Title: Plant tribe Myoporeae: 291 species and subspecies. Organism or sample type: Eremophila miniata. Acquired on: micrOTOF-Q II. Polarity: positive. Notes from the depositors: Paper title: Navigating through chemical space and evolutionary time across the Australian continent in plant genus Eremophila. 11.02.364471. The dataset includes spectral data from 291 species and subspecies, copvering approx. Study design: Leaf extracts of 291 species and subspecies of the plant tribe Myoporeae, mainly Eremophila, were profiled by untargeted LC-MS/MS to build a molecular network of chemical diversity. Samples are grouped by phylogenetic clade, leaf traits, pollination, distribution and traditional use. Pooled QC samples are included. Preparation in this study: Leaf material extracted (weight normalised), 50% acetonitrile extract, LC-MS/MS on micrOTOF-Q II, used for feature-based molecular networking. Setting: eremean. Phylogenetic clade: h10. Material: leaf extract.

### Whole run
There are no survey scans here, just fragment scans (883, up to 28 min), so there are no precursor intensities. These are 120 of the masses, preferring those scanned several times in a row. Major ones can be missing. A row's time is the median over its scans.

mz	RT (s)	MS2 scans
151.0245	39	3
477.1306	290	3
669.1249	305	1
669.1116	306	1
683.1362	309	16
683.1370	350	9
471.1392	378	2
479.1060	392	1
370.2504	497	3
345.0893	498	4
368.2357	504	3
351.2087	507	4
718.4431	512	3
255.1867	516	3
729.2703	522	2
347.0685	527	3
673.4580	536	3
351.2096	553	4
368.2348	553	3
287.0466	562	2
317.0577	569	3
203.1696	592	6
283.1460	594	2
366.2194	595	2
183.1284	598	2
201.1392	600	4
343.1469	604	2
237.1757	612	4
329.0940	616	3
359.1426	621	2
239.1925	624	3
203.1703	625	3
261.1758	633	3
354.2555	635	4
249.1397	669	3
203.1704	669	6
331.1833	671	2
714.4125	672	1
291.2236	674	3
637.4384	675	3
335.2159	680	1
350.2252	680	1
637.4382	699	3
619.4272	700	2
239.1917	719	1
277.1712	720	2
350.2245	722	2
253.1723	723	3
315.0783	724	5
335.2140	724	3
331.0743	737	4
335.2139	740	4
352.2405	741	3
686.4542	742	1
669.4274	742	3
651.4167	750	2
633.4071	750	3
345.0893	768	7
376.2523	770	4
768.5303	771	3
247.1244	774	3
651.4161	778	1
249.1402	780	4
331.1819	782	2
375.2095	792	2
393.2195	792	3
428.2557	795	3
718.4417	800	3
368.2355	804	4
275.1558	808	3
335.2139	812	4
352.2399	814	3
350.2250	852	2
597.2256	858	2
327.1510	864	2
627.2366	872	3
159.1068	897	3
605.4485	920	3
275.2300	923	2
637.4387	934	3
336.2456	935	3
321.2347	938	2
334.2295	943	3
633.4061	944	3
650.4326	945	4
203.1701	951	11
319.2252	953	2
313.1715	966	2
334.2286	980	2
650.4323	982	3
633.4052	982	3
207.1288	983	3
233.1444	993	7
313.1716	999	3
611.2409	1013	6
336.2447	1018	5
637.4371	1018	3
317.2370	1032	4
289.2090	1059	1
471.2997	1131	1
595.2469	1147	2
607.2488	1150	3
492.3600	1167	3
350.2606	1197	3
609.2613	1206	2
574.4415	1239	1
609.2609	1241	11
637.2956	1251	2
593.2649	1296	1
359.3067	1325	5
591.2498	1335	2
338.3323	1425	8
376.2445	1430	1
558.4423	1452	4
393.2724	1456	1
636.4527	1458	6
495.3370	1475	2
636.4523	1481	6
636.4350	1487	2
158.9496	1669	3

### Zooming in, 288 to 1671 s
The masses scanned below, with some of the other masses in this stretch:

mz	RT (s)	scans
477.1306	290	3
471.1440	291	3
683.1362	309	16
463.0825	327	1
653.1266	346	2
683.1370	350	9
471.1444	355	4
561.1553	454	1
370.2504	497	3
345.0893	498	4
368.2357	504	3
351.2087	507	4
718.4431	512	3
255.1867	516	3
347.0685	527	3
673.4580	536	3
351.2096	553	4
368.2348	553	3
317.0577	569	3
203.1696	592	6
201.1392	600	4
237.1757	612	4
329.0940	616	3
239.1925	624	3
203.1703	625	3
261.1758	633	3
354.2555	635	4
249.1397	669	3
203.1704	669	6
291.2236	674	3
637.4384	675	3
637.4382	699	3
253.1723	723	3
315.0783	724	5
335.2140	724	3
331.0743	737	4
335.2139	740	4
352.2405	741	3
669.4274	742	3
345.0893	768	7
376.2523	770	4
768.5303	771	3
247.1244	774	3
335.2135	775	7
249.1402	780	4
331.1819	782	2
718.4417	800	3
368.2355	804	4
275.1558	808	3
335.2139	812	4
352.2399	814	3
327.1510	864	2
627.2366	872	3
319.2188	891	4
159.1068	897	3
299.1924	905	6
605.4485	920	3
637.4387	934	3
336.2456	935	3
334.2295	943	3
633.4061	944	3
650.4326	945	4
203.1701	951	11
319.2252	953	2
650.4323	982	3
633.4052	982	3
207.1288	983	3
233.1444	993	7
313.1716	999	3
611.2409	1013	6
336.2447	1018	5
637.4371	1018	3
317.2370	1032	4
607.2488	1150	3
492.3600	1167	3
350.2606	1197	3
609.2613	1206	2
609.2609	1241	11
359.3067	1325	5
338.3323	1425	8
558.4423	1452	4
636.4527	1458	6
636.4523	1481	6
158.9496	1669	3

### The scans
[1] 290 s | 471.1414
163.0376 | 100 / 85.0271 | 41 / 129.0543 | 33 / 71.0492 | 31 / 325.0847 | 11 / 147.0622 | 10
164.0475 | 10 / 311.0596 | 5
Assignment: Likely metal adduct ion.

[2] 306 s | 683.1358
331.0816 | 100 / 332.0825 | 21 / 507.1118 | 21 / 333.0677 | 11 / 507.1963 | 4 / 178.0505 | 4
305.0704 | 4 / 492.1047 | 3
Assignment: Best ion formula, uncertain: C29H31O19+. A better scan would help confirm this.
Peak formulas, by exact mass: 507.1118 C23H23O13+; 331.0816 C17H15O7+

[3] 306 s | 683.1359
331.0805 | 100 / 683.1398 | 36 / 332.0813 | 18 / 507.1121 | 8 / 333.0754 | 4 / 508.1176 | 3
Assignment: Best ion formula, uncertain: C29H31O19+. A better scan would help confirm this.
Peak formulas, by exact mass: 683.1398 C29H31O19+ (precursor); 507.1121 C23H23O13+; 331.0805 C17H15O7+

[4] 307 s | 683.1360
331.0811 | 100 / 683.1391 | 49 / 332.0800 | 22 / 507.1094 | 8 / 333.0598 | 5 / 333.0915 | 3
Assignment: Best ion formula, uncertain: C29H31O19+. A better scan would help confirm this.
Peak formulas, by exact mass: 683.1391 C29H31O19+ (precursor); 507.1094 C23H23O13+; 333.0598 C16H13O8+; 331.0811 C17H15O7+

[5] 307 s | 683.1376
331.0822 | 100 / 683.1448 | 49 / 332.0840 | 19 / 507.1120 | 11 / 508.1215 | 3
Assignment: Best ion formula, uncertain: C29H31O19+. A better scan would help confirm this.
Peak formulas, by exact mass: 683.1448 C29H31O19+ (precursor); 507.1120 C23H23O13+; 331.0822 C17H15O7+

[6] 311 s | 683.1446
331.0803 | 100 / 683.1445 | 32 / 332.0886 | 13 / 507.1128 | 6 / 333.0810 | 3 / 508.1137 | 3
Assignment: Best ion formula, uncertain: C29H31O19+. A better scan would help confirm this.
Candidates for C29H30O19 [M+H]+, with the chance of each: Tricin 7-diglucuronoside, COc1cc(-c2cc(=O)c3c(O)cc(OC4OC(C(=O)O)C(O)C(O)C4OC4OC(C(=O)O)C(O)C(O)C4O)cc3o2)cc(OC)c1O, p=10%; O=C(O)C1OC(OC(=O)C2OC(Oc3cc(O)c4c(=O)cc(-c5cc(O)c(O)c(CCO)c5)oc4c3)C(O)C(O)C2O)C(O)C(O)C1O, p=5%; none of these, p=85%
Peak formulas, by exact mass: 683.1445 C29H31O19+ (precursor); 507.1128 C23H23O13+; 331.0803 C17H15O7+

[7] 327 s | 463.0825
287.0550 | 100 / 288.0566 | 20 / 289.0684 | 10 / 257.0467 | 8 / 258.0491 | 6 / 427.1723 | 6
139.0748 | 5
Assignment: The ion is C21H19O12+. Likely class: Flavonoids.
Candidates, with the chance of each: O=C(O)C1OC(Oc2cc3c(O)cc(O)cc3[o+]c2-c2ccc(O)c(O)c2)C(O)C(O)C1O as [M]+, p=5%; O=C(O)C1OC(Oc2cc(O)c3cc(O)c(-c4ccc(O)c(O)c4)[o+]c3c2)C(O)C(O)C1O as [M]+, p=5%; Luteolin 7-glucuronide, O=C(O)C1OC(Oc2cc(O)c3c(=O)cc(-c4ccc(O)c(O)c4)oc3c2)C(O)C(O)C1O as [M+H]+, p=4%; none of these, p=86%
Peak formulas, by exact mass: 289.0684 C15H13O6+; 287.0550 C15H11O6+; 257.0467 C14H9O5+; 139.0748 C8H11O2+

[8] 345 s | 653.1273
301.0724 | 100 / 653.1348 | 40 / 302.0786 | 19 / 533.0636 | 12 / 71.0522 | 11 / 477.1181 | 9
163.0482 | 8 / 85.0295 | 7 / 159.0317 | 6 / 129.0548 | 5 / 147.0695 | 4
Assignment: Best ion formula, uncertain: C28H29O18+. A better scan would help confirm this.
Candidates for C28H28O18 [M+H]+, with the chance of each: COc1cc(-c2cc(=O)c3c(O)cc(OC(=O)C4OC(OC(=O)C5OC(O)C(O)C(O)C5O)C(O)C(O)C4O)cc3o2)ccc1O, p=26%; none of these, p=74%
Peak formulas, by exact mass: 653.1348 C28H29O18+ (precursor); 301.0724 C16H13O6+; 129.0548 C6H9O3+; 85.0295 C4H5O2+

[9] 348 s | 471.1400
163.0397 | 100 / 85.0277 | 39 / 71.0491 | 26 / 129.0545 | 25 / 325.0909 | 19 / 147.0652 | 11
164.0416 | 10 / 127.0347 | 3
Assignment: Likely metal adduct ion.

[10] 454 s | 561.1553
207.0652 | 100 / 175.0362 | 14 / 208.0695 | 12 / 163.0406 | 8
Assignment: The ion is C27H29O13+. Likely class: Organooxygen compounds.
Peak formulas, by exact mass: 207.0652 C11H11O4+; 163.0406 C9H7O3+

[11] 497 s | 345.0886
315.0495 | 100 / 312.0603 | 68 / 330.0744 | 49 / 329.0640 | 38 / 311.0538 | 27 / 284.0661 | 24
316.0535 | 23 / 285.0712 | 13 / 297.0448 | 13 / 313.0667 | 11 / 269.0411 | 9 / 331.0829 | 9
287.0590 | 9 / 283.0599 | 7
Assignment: Likely metal adduct ion.

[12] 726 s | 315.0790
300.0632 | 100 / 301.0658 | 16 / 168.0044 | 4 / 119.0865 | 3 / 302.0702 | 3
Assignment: Likely metal adduct ion.

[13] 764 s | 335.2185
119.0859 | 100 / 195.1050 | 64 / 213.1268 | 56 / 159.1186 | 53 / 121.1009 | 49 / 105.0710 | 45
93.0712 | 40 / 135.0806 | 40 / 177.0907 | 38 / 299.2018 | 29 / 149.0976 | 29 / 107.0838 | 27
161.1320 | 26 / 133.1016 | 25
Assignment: Ion C20H31O4+, likely [M+H]+ of C20H30O4; structure open.
Peak formulas, by exact mass: 299.2018 C20H27O2+; 177.0907 C11H13O2+; 149.0976 C10H13O+; 135.0806 C9H11O+; 119.0859 C9H11+; 107.0838 C8H11+; 105.0710 C8H9+; 93.0712 C7H9+

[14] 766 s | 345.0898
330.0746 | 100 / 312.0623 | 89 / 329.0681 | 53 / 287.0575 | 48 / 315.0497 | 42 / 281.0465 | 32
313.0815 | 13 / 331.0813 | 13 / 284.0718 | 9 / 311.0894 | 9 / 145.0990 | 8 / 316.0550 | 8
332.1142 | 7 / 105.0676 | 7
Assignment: Likely metal adduct ion.

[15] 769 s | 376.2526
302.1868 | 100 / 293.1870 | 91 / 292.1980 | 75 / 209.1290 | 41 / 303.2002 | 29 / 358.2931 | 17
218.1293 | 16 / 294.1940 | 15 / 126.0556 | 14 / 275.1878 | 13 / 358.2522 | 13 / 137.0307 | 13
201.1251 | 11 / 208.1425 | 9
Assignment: Best ion formula, uncertain: C21H34N3O3+.
Candidates for C21H33N3O3 [M+H]+, with the chance of each: CC(C)(C)C(=O)Nc1cc(NC(=O)C(C)(C)C)cc(NC(=O)C(C)(C)C)c1, p=43%; CC(C)CC(=O)Nc1cc(NC(=O)C(C)(C)C)cc(NC(=O)C(C)(C)C)c1, p=4%; none of these, p=53%
Peak formulas, by exact mass: 358.2522 C21H32N3O2+; 302.1868 C17H24N3O2+; 294.1940 C19H24N3+; 218.1293 C12H16N3O+; 209.1290 C11H17N2O2+; 208.1425 C11H18N3O+; 126.0556 C6H8NO2+

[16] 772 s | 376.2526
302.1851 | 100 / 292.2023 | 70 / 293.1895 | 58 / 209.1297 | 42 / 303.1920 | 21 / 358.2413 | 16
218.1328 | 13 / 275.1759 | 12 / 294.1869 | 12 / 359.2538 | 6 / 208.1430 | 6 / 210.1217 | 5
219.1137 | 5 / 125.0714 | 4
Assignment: Best ion formula, uncertain: C21H34N3O3+.
Candidates for C21H33N3O3 [M+H]+, with the chance of each: CC(C)(C)C(=O)Nc1cc(NC(=O)C(C)(C)C)cc(NC(=O)C(C)(C)C)c1, p=43%; CC(C)CC(=O)Nc1cc(NC(=O)C(C)(C)C)cc(NC(=O)C(C)(C)C)c1, p=4%; none of these, p=53%
Peak formulas, by exact mass: 303.1920 C19H27O3+; 302.1851 C17H24N3O2+; 294.1869 C20H24NO+; 275.1759 C16H23N2O2+; 219.1137 C12H15N2O2+; 210.1217 C10H16N3O2+; 209.1297 C11H17N2O2+; 208.1430 C11H18N3O+; 125.0714 C6H9N2O+

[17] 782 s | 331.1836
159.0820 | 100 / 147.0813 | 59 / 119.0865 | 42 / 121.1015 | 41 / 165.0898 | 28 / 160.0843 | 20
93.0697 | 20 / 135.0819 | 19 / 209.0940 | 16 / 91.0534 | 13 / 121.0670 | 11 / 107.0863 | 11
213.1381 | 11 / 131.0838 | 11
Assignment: Best ion formula, uncertain: C18H28NaO4+. The call may need more than this one scan.
Peak formulas, by exact mass: 159.0820 C11H11O+; 147.0813 C10H11O+; 135.0819 C9H11O+; 119.0865 C9H11+; 107.0863 C8H11+; 93.0697 C7H9+

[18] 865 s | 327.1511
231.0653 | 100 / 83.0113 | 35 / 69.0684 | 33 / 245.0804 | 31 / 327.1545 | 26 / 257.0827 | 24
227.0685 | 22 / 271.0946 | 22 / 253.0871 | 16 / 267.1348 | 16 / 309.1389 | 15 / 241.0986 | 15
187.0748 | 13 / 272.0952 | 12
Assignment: Likely metal adduct ion.

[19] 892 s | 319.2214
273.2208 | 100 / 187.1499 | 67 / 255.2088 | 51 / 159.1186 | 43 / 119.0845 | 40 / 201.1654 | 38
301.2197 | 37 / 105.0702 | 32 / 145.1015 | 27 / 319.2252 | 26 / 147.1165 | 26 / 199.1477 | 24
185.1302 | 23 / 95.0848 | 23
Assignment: Best ion formula, uncertain: C20H31O3+.
Peak formulas, by exact mass: 319.2252 C20H31O3+ (precursor); 273.2208 C19H29O+; 255.2088 C19H27+; 201.1654 C15H21+; 199.1477 C15H19+; 187.1499 C14H19+; 185.1302 C14H17+; 147.1165 C11H15+; 119.0845 C9H11+; 105.0702 C8H9+; 95.0848 C7H11+

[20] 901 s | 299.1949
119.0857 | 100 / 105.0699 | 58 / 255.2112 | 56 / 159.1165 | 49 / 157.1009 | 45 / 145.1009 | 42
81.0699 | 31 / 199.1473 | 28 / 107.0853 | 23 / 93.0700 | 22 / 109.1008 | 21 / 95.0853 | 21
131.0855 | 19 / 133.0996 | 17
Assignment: Best ion formula, uncertain: C18H28NaO2+. Another ion of the same compound would help confirm this.
Peak formulas, by exact mass: 131.0855 C10H11+; 119.0857 C9H11+; 109.1008 C8H13+; 107.0853 C8H11+; 105.0699 C8H9+; 95.0853 C7H11+; 93.0700 C7H9+; 81.0699 C6H9+

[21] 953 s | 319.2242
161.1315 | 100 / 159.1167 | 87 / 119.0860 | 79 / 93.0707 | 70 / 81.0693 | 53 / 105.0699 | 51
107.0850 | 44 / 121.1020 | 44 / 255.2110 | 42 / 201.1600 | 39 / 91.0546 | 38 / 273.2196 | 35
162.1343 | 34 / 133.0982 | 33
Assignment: The ion is C20H31O3+.
Peak formulas, by exact mass: 273.2196 C19H29O+; 255.2110 C19H27+; 119.0860 C9H11+; 107.0850 C8H11+; 105.0699 C8H9+; 93.0707 C7H9+; 91.0546 C7H7+; 81.0693 C6H9+

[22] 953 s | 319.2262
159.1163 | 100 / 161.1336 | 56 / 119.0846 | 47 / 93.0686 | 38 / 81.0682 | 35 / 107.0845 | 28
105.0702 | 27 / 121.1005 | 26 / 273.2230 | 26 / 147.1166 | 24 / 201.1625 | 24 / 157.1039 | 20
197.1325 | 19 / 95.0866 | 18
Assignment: The ion is C20H31O3+.
Candidates for C20H30O3 [M+H]+, with the chance of each: CC1=CC(=O)C(=O)C(C)CC(CO)C(C)CC2C=C(C)C2CC1, p=12%; none of these, p=88%
Peak formulas, by exact mass: 273.2230 C19H29O+; 201.1625 C15H21+; 147.1166 C11H15+; 119.0846 C9H11+; 107.0845 C8H11+; 105.0702 C8H9+; 95.0866 C7H11+; 93.0686 C7H9+; 81.0682 C6H9+

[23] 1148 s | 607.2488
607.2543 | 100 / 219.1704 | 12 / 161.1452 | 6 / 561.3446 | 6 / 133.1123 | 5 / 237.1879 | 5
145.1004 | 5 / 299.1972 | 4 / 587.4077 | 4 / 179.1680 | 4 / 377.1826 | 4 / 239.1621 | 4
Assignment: Best ion formula, uncertain: C32H40NaO10+. A better scan would help confirm this.

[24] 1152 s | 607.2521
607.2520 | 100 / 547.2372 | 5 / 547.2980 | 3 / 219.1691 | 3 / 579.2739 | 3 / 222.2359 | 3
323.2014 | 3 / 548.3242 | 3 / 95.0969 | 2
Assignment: Best ion formula, uncertain: C32H40NaO10+. A better scan would help confirm this.
Peak formulas, by exact mass: 607.2520 C32H40NaO10+ (precursor); 547.2372 C32H35O8+; 219.1691 C13H24NaO+

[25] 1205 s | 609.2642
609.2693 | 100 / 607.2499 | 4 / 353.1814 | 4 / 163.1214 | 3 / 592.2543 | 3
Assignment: Best ion formula, uncertain: C32H42NaO10+. A better scan would help confirm this.

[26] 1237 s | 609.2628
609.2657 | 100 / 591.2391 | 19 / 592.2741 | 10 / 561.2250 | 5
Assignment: Best ion formula, uncertain: C32H42NaO10+. A better scan would help confirm this.

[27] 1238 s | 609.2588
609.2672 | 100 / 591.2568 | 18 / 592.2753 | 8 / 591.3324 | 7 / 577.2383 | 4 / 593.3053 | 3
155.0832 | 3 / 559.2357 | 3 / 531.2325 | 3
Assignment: Best ion formula, uncertain: C32H42NaO10+. A better scan would help confirm this.
Peak formulas, by exact mass: 609.2672 C32H42NaO10+ (precursor); 591.2568 C32H40NaO9+; 577.2383 C31H38NaO9+

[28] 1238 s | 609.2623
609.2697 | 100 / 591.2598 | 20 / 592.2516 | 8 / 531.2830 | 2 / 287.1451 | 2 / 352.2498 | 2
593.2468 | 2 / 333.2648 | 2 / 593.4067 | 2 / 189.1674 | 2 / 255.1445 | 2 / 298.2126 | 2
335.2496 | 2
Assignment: Best ion formula, uncertain: C32H42NaO10+. A better scan would help confirm this.
Peak formulas, by exact mass: 609.2697 C32H42NaO10+ (precursor); 591.2598 C32H40NaO9+; 255.1445 C10H23O7+

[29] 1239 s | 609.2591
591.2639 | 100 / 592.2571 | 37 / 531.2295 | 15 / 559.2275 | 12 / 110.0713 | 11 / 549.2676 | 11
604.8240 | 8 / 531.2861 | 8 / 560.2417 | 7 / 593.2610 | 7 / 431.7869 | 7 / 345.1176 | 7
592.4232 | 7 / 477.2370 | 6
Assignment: Best ion formula, uncertain: C32H42NaO10+. A better scan would help confirm this.

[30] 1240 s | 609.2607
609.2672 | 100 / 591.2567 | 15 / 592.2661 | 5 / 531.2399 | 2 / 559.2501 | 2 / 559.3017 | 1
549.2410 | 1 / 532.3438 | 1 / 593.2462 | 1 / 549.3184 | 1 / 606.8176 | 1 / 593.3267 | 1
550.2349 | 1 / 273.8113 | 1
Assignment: Best ion formula, uncertain: C32H42NaO10+. A better scan would help confirm this.
Peak formulas, by exact mass: 609.2672 C32H42NaO10+ (precursor); 591.2567 C32H40NaO9+; 549.2410 C30H38NaO8+

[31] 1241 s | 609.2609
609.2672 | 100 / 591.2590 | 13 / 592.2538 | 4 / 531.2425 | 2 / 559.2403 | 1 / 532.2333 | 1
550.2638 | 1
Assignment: Best ion formula, uncertain: C32H42NaO10+. A better scan would help confirm this.
Peak formulas, by exact mass: 609.2672 C32H42NaO10+ (precursor); 591.2590 C32H40NaO9+; 531.2425 C32H35O7+

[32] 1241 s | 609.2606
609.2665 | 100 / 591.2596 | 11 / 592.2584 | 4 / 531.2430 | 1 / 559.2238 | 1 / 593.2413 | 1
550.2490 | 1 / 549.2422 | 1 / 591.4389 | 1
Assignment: Best ion formula, uncertain: C32H42NaO10+. A better scan would help confirm this.
Peak formulas, by exact mass: 609.2665 C32H42NaO10+ (precursor); 593.2413 C31H38NaO10+; 591.2596 C32H40NaO9+; 549.2422 C30H38NaO8+; 531.2430 C32H35O7+

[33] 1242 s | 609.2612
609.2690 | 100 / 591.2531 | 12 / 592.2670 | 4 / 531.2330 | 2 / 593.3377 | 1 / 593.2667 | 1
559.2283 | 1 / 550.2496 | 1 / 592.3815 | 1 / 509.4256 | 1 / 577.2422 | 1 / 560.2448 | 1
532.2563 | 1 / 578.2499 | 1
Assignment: Best ion formula, uncertain: C32H42NaO10+. A better scan would help confirm this.
Peak formulas, by exact mass: 609.2690 C32H42NaO10+ (precursor); 591.2531 C32H40NaO9+; 577.2422 C31H38NaO9+

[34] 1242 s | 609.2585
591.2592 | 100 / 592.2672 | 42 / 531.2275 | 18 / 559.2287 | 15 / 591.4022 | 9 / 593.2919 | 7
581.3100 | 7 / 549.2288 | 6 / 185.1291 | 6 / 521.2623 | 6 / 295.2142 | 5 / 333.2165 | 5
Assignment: Best ion formula, uncertain: C32H42NaO10+. A better scan would help confirm this.
Peak formulas, by exact mass: 591.2592 C32H40NaO9+; 531.2275 C28H35O10+; 333.2165 C22H30NaO+; 295.2142 C14H31O6+

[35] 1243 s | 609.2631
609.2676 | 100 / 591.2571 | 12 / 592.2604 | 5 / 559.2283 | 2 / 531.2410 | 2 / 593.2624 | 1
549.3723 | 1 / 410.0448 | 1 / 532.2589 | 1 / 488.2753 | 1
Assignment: Best ion formula, uncertain: C32H42NaO10+. A better scan would help confirm this.
Peak formulas, by exact mass: 609.2676 C32H42NaO10+ (precursor); 591.2571 C32H40NaO9+

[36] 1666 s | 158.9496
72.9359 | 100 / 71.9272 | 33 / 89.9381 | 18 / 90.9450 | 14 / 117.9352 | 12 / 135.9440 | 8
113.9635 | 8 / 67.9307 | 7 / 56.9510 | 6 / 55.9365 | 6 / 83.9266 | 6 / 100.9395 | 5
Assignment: Likely inorganic or metal-containing ion.

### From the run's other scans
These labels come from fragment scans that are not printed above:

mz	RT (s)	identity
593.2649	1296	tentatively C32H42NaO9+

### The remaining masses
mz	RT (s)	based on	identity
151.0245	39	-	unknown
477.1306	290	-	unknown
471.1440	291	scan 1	probably a metal adduct ion
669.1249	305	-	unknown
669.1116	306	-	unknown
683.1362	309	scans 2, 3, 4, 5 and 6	tentatively C29H31O19+
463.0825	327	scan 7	C21H19O12+
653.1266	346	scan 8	tentatively C28H29O18+
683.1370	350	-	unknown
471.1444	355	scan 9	probably a metal adduct ion
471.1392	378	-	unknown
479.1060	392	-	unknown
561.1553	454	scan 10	C27H29O13+
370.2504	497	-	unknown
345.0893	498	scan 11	probably a metal adduct ion
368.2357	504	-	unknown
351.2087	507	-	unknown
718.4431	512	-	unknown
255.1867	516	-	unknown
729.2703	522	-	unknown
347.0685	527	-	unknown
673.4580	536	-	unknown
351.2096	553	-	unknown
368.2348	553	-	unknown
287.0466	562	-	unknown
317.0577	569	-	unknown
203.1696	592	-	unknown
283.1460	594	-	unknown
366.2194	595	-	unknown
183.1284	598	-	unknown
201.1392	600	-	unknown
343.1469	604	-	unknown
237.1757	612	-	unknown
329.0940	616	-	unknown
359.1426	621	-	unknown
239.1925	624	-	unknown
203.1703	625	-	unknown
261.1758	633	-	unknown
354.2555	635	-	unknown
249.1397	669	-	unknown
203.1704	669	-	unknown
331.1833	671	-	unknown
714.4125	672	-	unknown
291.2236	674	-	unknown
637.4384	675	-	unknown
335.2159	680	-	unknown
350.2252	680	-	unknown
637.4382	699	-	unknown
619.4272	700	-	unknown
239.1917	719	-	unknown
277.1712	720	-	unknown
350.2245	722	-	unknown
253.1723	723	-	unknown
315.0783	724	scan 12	probably a metal adduct ion
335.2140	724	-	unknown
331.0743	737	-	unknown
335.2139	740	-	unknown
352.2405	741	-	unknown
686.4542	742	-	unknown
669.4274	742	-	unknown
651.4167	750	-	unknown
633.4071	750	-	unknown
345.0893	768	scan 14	probably a metal adduct ion
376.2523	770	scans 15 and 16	tentatively C21H34N3O3+
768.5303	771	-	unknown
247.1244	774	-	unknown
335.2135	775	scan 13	probably C20H30O4 [M+H]+
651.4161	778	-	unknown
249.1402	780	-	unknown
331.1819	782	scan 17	tentatively C18H28NaO4+
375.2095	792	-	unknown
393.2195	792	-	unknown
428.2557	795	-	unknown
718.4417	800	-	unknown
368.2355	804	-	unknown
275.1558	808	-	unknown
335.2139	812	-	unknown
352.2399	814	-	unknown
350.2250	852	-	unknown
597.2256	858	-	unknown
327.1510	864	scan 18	probably a metal adduct ion
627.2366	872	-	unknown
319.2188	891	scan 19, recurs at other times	tentatively C20H31O3+ (perhaps background, or a peak's tail)
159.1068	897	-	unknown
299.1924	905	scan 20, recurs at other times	tentatively C18H28NaO2+ (perhaps background, or a peak's tail)
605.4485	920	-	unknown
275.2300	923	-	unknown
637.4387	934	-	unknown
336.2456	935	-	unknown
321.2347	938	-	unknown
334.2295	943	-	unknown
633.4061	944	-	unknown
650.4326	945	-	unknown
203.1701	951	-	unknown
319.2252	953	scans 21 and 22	C20H31O3+
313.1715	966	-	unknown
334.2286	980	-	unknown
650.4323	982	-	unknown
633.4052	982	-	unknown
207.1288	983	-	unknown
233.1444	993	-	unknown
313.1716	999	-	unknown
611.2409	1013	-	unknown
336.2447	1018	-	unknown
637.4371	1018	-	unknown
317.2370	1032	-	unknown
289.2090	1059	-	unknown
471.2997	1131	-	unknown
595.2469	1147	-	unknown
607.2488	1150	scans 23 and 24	tentatively C32H40NaO10+
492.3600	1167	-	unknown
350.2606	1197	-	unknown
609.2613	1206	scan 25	tentatively C32H42NaO10+
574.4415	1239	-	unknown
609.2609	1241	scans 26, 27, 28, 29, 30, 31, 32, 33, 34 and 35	tentatively C32H42NaO10+
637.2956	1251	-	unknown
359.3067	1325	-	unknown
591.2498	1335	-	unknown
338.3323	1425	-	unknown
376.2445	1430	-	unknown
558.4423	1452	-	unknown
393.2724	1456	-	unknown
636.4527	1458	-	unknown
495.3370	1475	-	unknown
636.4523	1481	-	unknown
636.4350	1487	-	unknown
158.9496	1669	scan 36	probably an inorganic or metal-containing ion